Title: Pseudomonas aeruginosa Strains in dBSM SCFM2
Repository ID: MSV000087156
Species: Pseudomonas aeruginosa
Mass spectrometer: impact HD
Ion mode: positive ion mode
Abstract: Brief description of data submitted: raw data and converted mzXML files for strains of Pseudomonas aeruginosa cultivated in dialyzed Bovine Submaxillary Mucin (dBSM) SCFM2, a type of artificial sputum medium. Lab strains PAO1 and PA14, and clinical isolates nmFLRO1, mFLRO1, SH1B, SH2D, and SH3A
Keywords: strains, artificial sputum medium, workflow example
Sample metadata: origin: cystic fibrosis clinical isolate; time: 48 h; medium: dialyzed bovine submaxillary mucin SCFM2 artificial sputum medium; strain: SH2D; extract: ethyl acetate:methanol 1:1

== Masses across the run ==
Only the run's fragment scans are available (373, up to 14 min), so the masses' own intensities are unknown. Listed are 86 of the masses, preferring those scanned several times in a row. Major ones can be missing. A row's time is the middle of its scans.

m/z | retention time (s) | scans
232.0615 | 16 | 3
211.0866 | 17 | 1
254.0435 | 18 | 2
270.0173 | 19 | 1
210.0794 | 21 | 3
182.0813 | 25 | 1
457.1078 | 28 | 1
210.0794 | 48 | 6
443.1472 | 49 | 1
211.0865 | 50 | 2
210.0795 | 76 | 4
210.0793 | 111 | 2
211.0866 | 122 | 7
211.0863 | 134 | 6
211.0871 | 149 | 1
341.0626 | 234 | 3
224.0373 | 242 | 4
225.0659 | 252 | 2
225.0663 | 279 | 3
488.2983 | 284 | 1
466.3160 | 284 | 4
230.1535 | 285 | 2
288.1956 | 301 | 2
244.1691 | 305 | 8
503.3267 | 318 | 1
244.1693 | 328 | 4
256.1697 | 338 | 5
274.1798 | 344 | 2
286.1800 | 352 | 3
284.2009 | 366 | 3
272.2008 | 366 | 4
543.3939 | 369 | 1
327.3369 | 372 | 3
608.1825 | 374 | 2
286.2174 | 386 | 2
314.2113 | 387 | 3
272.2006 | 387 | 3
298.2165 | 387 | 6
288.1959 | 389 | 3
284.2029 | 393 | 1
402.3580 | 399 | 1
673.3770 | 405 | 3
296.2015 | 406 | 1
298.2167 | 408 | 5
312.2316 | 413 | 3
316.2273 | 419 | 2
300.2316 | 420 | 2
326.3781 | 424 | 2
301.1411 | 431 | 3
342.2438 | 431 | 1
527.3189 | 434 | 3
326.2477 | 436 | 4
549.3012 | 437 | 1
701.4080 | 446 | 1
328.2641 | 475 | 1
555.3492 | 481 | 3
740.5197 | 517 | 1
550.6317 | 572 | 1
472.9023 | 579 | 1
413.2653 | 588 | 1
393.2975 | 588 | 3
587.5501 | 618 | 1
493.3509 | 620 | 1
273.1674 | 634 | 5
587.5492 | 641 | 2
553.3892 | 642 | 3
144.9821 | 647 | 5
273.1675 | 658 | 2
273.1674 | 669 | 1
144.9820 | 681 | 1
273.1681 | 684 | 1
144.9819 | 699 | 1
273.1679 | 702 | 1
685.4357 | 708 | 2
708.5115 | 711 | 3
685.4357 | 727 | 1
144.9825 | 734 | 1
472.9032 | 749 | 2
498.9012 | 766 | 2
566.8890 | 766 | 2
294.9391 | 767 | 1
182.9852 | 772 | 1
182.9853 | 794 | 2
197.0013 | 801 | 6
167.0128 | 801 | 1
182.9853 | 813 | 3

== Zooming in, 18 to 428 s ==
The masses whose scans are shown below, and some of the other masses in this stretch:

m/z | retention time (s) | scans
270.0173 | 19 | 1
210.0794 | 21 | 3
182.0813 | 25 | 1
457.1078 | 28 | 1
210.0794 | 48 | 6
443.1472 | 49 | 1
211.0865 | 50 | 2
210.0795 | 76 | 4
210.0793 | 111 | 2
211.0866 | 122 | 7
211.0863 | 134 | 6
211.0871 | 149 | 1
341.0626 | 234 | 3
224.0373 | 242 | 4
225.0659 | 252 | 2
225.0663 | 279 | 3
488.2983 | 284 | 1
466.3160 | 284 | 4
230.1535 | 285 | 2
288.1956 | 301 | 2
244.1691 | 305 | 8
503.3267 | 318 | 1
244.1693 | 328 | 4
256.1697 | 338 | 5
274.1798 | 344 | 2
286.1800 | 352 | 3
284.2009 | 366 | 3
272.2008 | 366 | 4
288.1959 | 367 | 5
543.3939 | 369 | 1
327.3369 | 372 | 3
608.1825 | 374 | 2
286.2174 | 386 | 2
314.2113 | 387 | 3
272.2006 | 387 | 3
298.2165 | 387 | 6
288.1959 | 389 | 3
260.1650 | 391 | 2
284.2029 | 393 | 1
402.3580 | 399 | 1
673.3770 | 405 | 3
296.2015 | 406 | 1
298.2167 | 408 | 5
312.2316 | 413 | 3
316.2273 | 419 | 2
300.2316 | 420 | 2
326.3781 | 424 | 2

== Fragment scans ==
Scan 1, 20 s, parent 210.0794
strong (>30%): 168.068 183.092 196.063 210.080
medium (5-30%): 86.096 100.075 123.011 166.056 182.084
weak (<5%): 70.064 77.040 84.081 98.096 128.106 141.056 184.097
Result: C7H15NO4S, seen as [M+H]+; assigned to 3[N-Morpholino]propane sulfonic acid, O=S(=O)(O)CCCN1CCOCC1.
Candidates for C7H15NO4S [M+H]+, with the chance of each: 3[N-Morpholino]propane sulfonic acid, O=S(=O)(O)CCCN1CCOCC1, p=0.97; none of these, p=0.03
Peak formulas, by exact mass: 86.096 C5H12N+; 100.075 C5H10NO+ methylene-morpholinium; 123.011 C3H7O3S+ (C4H9NO lost); 168.068 C5H14NO3S+ (C2H2O lost); 182.084 C6H16NO3S+ (CO lost); 196.063 C6H14NO4S+ (CH2 lost); 210.080 C7H16NO4S+ (precursor)

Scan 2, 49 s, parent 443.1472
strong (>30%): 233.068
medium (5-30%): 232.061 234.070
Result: Likely Pyocyanin, C[n+]1c2ccccc2nc2c([O-])cccc21 (C13H10N2O, [2M+Na]+). This ion alone may not settle the call.
Peak formulas, by exact mass: 232.061 C13H9N2NaO+•; 233.068 C13H10N2NaO+

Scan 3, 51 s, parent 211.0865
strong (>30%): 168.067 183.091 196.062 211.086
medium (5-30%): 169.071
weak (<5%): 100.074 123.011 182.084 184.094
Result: Appears at about the same time as scan 2, and the two masses fit one molecule, C13H10N2O, as [2M+Na]+ there and [M+H]+ here. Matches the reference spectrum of Pyocyanin. Formula C13H10N2O, ion [M+H]+, structure Cn1c2cccc(=O)c-2nc2ccccc21.
Peak formulas, by exact mass: 168.067 C11H8N2+•; 183.091 C12H11N2+ (CO lost); 196.062 C12H8N2O+•; 211.086 C13H11N2O+ (precursor)

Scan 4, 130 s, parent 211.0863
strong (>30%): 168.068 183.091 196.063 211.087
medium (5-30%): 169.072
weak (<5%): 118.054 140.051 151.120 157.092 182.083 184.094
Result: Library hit: Pyocyanin; C13H10N2O; [M+H]+; c12nc3ccccc3n(C)c-1cccc2=O.
Peak formulas, by exact mass: 168.068 C11H8N2+•; 183.091 C12H11N2+ (CO lost); 196.063 C12H8N2O+•; 211.087 C13H11N2O+ (precursor)

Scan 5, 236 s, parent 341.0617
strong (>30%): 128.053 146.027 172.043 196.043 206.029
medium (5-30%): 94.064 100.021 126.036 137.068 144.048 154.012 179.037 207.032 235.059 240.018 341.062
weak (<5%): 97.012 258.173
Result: Likely formula C14H16N2O4S2 ([M+H]+, ion C14H17N2O4S2+).
Peak formulas, by exact mass: 94.064 C6H8N+; 100.021 C4H6NS+; 128.053 C6H10NS+; 144.048 C6H10NOS+; 146.027 C5H8NO2S+; 172.043 C7H10NO2S+; 179.037 C6H11O4S+; 196.043 C9H10NO2S+; 341.062 C14H17N2O4S2+ (precursor)

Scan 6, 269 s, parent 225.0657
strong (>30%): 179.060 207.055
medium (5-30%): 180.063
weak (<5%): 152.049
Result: C13H8N2O2, seen as [M+H]+; assigned to phenazine-1-carboxylic acid, O=C(O)c1cccc2nc3ccccc3nc12.
Candidates for C13H8N2O2 [M+H]+, with the chance of each: phenazine-1-carboxylic acid, O=C(O)c1cccc2nc3ccccc3nc12, p=0.96; none of these, p=0.04
Peak formulas, by exact mass: 179.060 C12H7N2+ (CH2O2 lost); 207.055 C13H7N2O+ (H2O lost)

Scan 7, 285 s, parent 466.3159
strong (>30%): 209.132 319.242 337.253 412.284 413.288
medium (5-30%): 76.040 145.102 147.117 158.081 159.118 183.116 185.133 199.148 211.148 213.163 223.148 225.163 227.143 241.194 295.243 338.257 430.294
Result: C26H43NO6, seen as [M+H]+. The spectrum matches glycocholic acid, CC(CCC(=O)NCC(=O)O)C1CCC2C3C(O)CC4CC(O)CCC4(C)C3CC(O)C12C (MSI level 2).
Peak formulas, by exact mass: 76.040 C2H6NO2+; 145.102 C11H13+; 147.117 C11H15+; 158.081 C7H12NO3+ from *C(C)CCC(=O)NCC(=O)O; 183.116 C14H15+; 185.133 C14H17+; 199.148 C15H19+; 209.132 C16H17+; 211.148 C16H19+; 213.163 C16H21+; 223.148 C17H19+; 225.163 C17H21+; 227.143 C16H19O+; 241.194 C18H25+; 319.242 C24H31+; 337.253 C24H33O+; 412.284 C26H38NO3+ (3 H2O lost); 430.294 C26H40NO4+ (2 H2O lost)

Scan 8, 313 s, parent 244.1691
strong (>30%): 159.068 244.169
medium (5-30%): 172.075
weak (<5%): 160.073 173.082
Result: C16H21NO, seen as [M+H]+; assigned to HHQ, CCCCCCCc1cc(=O)c2ccccc2[nH]1.
Candidates for C16H21NO [M+H]+, with the chance of each: HHQ, CCCCCCCc1cc(=O)c2ccccc2[nH]1, p=1.00; none of these, p=0.00
Peak formulas, by exact mass: 159.068 C10H9NO+•; 172.075 C11H10NO+ from *CCc1cc(=O)c2ccccc2[nH]1; 244.169 C16H22NO+ (precursor)

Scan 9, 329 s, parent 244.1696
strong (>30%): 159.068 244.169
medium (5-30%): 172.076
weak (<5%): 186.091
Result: C16H21NO, seen as [M+H]+; assigned to HHQ, CCCCCCCc1cc(=O)c2ccccc2[nH]1.
Candidates for C16H21NO [M+H]+, with the chance of each: HHQ, CCCCCCCc1cc(=O)c2ccccc2[nH]1, p=0.99; none of these, p=0.01
Peak formulas, by exact mass: 159.068 C10H9NO+•; 172.076 C11H10NO+ from *CCc1cc(=O)c2ccccc2[nH]1; 244.169 C16H22NO+ (precursor)

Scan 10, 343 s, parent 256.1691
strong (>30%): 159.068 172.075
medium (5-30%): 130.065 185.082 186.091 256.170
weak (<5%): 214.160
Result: Composition C17H22NO+; not identified further. Class: Quinolines and derivatives.
Peak formulas, by exact mass: 130.065 C9H8N+; 159.068 C10H9NO+•; 172.075 C11H10NO+ (C6H12 lost); 186.091 C12H12NO+ (C5H10 lost); 256.170 C17H22NO+ (precursor)

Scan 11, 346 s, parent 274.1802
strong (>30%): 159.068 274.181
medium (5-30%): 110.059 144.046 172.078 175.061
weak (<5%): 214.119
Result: Composition C17H24NO2+; not identified further. This ion alone may not settle the call.
Peak formulas, by exact mass: 110.059 C6H8NO+; 159.068 C10H9NO+•; 274.181 C17H24NO2+ (precursor)

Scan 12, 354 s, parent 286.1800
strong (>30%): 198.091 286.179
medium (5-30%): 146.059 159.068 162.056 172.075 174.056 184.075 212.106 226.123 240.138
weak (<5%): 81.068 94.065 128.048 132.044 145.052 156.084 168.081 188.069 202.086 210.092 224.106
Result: Formula only (level 4): C18H23NO2, [M+H]+.
Peak formulas, by exact mass: 128.048 C9H6N+; 132.044 C8H6NO+; 146.059 C9H8NO+; 159.068 C10H9NO+•; 162.056 C9H8NO2+; 168.081 C12H10N+; 172.075 C11H10NO+; 184.075 C12H10NO+; 188.069 C11H10NO2+ (C7H14 lost); 198.091 C13H12NO+ (C5H12O lost); 202.086 C12H12NO2+ (C6H12 lost); 212.106 C14H14NO+ (C4H10O lost); 226.123 C15H16NO+ (C3H8O lost); 240.138 C16H18NO+ (C2H6O lost); 286.179 C18H24NO2+ (precursor)

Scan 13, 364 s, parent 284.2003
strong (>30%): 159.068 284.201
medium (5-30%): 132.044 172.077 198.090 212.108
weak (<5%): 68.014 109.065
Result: Likely formula C19H25NO ([M+H]+, ion C19H26NO+).
Candidates for C19H25NO [M+H]+, with the chance of each: CCCCCCCCC=Cc1cc(=O)c2ccccc2[nH]1 (in silico), p=0.10; none of these, p=0.90
Peak formulas, by exact mass: 68.014 C3H2NO+; 109.065 C7H9O+; 132.044 C8H6NO+; 159.068 C10H9NO+•; 284.201 C19H26NO+ (precursor)

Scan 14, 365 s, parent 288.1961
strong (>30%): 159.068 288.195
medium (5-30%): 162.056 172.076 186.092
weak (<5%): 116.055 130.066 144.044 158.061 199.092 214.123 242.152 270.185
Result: Composition C18H26NO2+; not identified further.
Peak formulas, by exact mass: 130.066 C9H8N+; 144.044 C9H6NO+; 159.068 C10H9NO+•; 186.092 C12H12NO+; 270.185 C18H24NO+ (H2O lost); 288.195 C18H26NO2+ (precursor)

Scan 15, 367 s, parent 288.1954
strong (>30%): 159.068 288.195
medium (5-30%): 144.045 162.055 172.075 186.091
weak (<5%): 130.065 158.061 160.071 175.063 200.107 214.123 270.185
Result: Composition C18H26NO2+; not identified further. Class: Quinolines and derivatives.
Peak formulas, by exact mass: 144.045 C9H6NO+; 159.068 C10H9NO+•; 162.055 C9H8NO2+; 172.075 C11H10NO+; 186.091 C12H12NO+; 270.185 C18H24NO+ (H2O lost); 288.195 C18H26NO2+ (precursor)

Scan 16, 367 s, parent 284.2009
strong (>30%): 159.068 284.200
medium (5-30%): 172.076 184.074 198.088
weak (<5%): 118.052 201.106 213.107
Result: Likely formula C19H25NO ([M+H]+, ion C19H26NO+).
Candidates for C19H25NO [M+H]+, with the chance of each: CCCCCCCCC=Cc1cc(=O)c2ccccc2[nH]1 (in silico), p=0.10; none of these, p=0.90
Peak formulas, by exact mass: 159.068 C10H9NO+•; 172.076 C11H10NO+; 284.200 C19H26NO+ (precursor)

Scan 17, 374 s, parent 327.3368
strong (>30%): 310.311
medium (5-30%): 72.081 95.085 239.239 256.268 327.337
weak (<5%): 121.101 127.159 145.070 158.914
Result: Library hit: palmitoylputrescine; C20H42N2O; [M+H]+; CCCCCCCCCCCCCCCC(=O)NCCCCN. The spectrum does not place double bonds or branches.
Peak formulas, by exact mass: 72.081 C4H10N+; 95.085 C7H11+; 310.311 C20H40NO+ (NH3 lost); 327.337 C20H43N2O+ (precursor)

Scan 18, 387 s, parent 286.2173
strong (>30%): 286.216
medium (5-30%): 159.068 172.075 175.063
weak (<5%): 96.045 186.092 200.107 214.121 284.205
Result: Likely formula C19H27NO ([M+H]+, ion C19H28NO+).
Candidates for C19H27NO [M+H]+, with the chance of each: 2-Decyl-1H-quinolin-4-one, CCCCCCCCCCc1cc(=O)c2ccccc2[nH]1, p=0.45; 2-(3,5,5-trimethylheptan-3-yl)-1H-quinolin-4-one, CCC(C)(C)CC(C)(CC)c1cc(=O)c2ccccc2[nH]1, p=0.06; none of these, p=0.49
Peak formulas, by exact mass: 96.045 C5H6NO+; 159.068 C10H9NO+•; 172.075 C11H10NO+; 186.092 C12H12NO+; 200.107 C13H14NO+ (C6H14 lost); 286.216 C19H28NO+ (precursor)

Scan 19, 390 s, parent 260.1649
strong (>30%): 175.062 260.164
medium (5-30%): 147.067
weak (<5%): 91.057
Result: Composition C16H22NO2+; not identified further.
Candidates for C16H21NO2 [M+H]+, with the chance of each: 2-heptyl-3-hydroxy-4(1H)-Quinolone, CCCCCCCc1nc2ccccc2c(O)c1O, p=0.42; none of these, p=0.58
Peak formulas, by exact mass: 175.062 C10H9NO2+•; 260.164 C16H22NO2+ (precursor)

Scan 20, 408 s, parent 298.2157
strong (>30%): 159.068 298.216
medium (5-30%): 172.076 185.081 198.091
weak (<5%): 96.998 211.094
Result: Likely formula C20H27NO ([M+H]+, ion C20H28NO+).
Candidates for C20H27NO [M+H]+, with the chance of each: 2-[(E)-undec-1-enyl]-1H-quinolin-4-one, CCCCCCCCCC=Cc1cc(O)c2ccccc2n1, p=0.14; none of these, p=0.86
Peak formulas, by exact mass: 159.068 C10H9NO+•; 172.076 C11H10NO+; 198.091 C13H12NO+; 298.216 C20H28NO+ (precursor)

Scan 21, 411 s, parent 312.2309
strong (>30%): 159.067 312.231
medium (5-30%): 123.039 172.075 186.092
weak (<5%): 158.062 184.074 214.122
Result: Likely formula C21H29NO ([M+H]+, ion C21H30NO+).
Candidates for C21H29NO [M+H]+, with the chance of each: 2-(3'-(2'-hexylcyclopropyl)propyl)-4-hydroxyquinoline, CCCCCCC1CC1CCCc1cc(=O)c2ccccc2[nH]1, p=0.08; CCCCCCCCCC=CCc1cc(=O)c2ccccc2[nH]1 (in silico), p=0.07; none of these, p=0.85
Peak formulas, by exact mass: 159.067 C10H9NO+•; 172.075 C11H10NO+; 186.092 C12H12NO+; 214.122 C14H16NO+ (C7H14 lost); 312.231 C21H30NO+ (precursor)

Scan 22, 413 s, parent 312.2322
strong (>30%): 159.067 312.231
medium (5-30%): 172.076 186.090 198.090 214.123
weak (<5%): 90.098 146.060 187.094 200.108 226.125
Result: Likely formula C21H29NO ([M+H]+, ion C21H30NO+).
Candidates for C21H29NO [M+H]+, with the chance of each: 2-(3'-(2'-hexylcyclopropyl)propyl)-4-hydroxyquinoline, CCCCCCC1CC1CCCc1cc(=O)c2ccccc2[nH]1, p=0.08; CCCCCCCCCC=CCc1cc(=O)c2ccccc2[nH]1 (in silico), p=0.07; none of these, p=0.85
Peak formulas, by exact mass: 159.067 C10H9NO+•; 172.076 C11H10NO+; 186.090 C12H12NO+; 198.090 C13H12NO+; 214.123 C14H16NO+ (C7H14 lost); 312.231 C21H30NO+ (precursor)

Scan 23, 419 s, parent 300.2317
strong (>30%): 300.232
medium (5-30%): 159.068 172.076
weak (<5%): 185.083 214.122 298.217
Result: Likely formula C20H29NO ([M+H]+, ion C20H30NO+).
Candidates for C20H29NO [M+H]+, with the chance of each: 1-methyl-2-n-decylquinolin-4(1h)-one, CCCCCCCCCCc1cc(=O)c2ccccc2n1C, p=0.34; 2-Undecyl-4(1H)-quinolinone, CCCCCCCCCCCc1cc(=O)c2ccccc2[nH]1, p=0.18; none of these, p=0.48
Peak formulas, by exact mass: 159.068 C10H9NO+•; 172.076 C11H10NO+; 214.122 C14H16NO+ (C6H14 lost); 300.232 C20H30NO+ (precursor)

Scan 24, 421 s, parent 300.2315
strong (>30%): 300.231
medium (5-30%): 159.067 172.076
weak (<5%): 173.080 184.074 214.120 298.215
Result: Likely formula C20H29NO ([M+H]+, ion C20H30NO+).
Candidates for C20H29NO [M+H]+, with the chance of each: 2-Undecyl-4(1H)-quinolinone, CCCCCCCCCCCc1cc(=O)c2ccccc2[nH]1, p=0.49; none of these, p=0.51
Peak formulas, by exact mass: 159.067 C10H9NO+•; 172.076 C11H10NO+; 300.231 C20H30NO+ (precursor)

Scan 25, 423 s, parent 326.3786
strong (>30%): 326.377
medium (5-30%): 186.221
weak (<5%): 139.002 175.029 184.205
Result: Composition C22H48N+; not identified further.
Peak formulas, by exact mass: 184.205 C12H26N+; 186.221 C12H28N+; 326.377 C22H48N+ (precursor)

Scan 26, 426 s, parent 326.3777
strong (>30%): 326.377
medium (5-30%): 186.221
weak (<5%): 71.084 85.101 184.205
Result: Composition C22H48N+; not identified further.
Peak formulas, by exact mass: 184.205 C12H26N+; 186.221 C12H28N+; 326.377 C22H48N+ (precursor)

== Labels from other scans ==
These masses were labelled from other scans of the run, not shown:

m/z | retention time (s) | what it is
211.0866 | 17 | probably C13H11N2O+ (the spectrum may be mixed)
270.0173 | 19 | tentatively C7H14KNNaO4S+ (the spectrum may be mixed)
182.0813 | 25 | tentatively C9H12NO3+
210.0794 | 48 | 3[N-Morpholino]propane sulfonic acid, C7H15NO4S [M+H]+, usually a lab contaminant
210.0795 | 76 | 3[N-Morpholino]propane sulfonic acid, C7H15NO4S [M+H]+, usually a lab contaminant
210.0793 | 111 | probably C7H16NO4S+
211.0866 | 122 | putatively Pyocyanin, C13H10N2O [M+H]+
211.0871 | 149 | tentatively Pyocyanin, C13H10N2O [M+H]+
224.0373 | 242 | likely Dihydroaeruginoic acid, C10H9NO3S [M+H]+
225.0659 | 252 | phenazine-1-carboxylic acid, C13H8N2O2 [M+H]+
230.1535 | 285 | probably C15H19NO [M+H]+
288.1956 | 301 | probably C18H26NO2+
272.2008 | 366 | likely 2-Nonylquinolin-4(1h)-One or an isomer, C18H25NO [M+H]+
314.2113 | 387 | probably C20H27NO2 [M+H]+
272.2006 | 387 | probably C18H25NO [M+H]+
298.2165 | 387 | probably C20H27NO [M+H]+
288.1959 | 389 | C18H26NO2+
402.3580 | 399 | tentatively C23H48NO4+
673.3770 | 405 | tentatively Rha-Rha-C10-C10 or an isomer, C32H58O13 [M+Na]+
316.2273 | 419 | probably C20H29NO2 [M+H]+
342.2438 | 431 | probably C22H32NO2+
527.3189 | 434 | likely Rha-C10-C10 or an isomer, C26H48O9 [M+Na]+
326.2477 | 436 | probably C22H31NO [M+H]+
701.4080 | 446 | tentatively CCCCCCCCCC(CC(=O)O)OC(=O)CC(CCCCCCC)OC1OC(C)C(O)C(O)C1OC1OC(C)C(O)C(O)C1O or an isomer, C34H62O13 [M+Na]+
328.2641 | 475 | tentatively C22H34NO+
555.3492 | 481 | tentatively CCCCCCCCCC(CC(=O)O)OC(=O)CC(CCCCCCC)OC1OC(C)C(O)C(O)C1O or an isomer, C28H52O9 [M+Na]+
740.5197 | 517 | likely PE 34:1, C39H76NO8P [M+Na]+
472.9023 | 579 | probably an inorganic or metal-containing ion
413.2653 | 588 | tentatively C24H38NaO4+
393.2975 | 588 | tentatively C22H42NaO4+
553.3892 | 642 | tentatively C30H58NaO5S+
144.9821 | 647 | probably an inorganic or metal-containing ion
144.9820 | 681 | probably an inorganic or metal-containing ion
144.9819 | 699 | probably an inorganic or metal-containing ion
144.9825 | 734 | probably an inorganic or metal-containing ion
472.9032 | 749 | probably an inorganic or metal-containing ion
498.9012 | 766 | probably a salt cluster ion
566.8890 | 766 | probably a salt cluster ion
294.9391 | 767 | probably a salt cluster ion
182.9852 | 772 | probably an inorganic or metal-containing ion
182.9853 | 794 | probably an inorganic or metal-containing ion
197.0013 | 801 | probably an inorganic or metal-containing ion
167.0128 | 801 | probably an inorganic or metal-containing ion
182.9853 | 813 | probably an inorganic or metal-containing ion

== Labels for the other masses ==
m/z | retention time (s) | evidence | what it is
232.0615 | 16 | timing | probably [M+Na]+ of the molecule that gives 210.0794 (3[N-Morpholino]propane sulfonic acid), usually a lab contaminant
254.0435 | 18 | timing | probably [M+2Na-H]+ of the molecule that gives 210.0794 (3[N-Morpholino]propane sulfonic acid), usually a lab contaminant
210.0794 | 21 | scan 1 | 3[N-Morpholino]propane sulfonic acid, C7H15NO4S [M+H]+, usually a lab contaminant
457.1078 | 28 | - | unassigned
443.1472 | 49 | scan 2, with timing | probably [2M+Na]+ of the molecule that gives 211.0865 (putatively Pyocyanin)
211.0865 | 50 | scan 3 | putatively Pyocyanin, C13H10N2O [M+H]+
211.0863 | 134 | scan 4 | putatively Pyocyanin, C13H10N2O [M+H]+
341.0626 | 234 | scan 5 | probably C14H16N2O4S2 [M+H]+
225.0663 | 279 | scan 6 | phenazine-1-carboxylic acid, C13H8N2O2 [M+H]+
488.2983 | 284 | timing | probably [M+Na]+ of the molecule that gives 466.3160 (putatively glycocholic acid)
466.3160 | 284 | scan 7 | putatively glycocholic acid, C26H43NO6 [M+H]+
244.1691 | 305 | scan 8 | HHQ, C16H21NO [M+H]+
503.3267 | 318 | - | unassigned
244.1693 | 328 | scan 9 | HHQ, C16H21NO [M+H]+
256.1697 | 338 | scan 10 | C17H22NO+
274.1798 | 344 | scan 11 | probably C17H24NO2+
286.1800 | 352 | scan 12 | probably C18H23NO2 [M+H]+
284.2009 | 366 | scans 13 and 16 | probably C19H25NO [M+H]+
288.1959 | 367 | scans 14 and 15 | C18H26NO2+
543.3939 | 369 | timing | probably [2M+H]+ of the molecule that gives 272.2008 (likely 2-Nonylquinolin-4(1h)-One or an isomer)
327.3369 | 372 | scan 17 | putatively palmitoylputrescine or an isomer, C20H42N2O [M+H]+
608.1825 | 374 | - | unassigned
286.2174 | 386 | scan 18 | probably C19H27NO [M+H]+
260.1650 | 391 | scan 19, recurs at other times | C16H22NO2+ (perhaps background, or a peak's tail)
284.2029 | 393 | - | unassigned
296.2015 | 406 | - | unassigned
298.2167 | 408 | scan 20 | probably C20H27NO [M+H]+
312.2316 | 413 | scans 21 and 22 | probably C21H29NO [M+H]+
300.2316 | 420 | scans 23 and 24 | probably C20H29NO [M+H]+
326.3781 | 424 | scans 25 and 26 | C22H48N+
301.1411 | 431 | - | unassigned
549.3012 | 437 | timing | probably [M+2Na-H]+ of the molecule that gives 527.3189 (likely Rha-C10-C10 or an isomer)
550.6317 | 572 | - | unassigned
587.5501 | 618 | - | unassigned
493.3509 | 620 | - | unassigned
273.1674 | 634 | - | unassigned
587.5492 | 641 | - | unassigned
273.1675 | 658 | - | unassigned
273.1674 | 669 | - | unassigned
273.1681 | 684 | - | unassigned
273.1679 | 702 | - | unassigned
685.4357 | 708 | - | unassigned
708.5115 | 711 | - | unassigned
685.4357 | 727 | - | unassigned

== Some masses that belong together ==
- At 21 s, 3 masses probably come from one molecule, 3[N-Morpholino]propane sulfonic acid (C7H15NO4S), usually a lab contaminant: 210.0794 [M+H]+, 232.0615 [M+Na]+ and 254.0435 [M+2Na-H]+.
- At 50 s, 2 masses probably come from one molecule, putatively Pyocyanin (C13H10N2O): 211.0865 [M+H]+ and 443.1472 [2M+Na]+.
- At 284 s, 2 masses probably come from one molecule, putatively glycocholic acid (C26H43NO6): 466.3160 [M+H]+ and 488.2983 [M+Na]+.
- At 366 s, 2 masses probably come from one molecule, likely 2-Nonylquinolin-4(1h)-One or an isomer (C18H25NO): 272.2008 [M+H]+ and 543.3939 [2M+H]+.
- At 434 s, 2 masses probably come from one molecule, likely Rha-C10-C10 or an isomer (C26H48O9): 527.3189 [M+Na]+ and 549.3012 [M+2Na-H]+.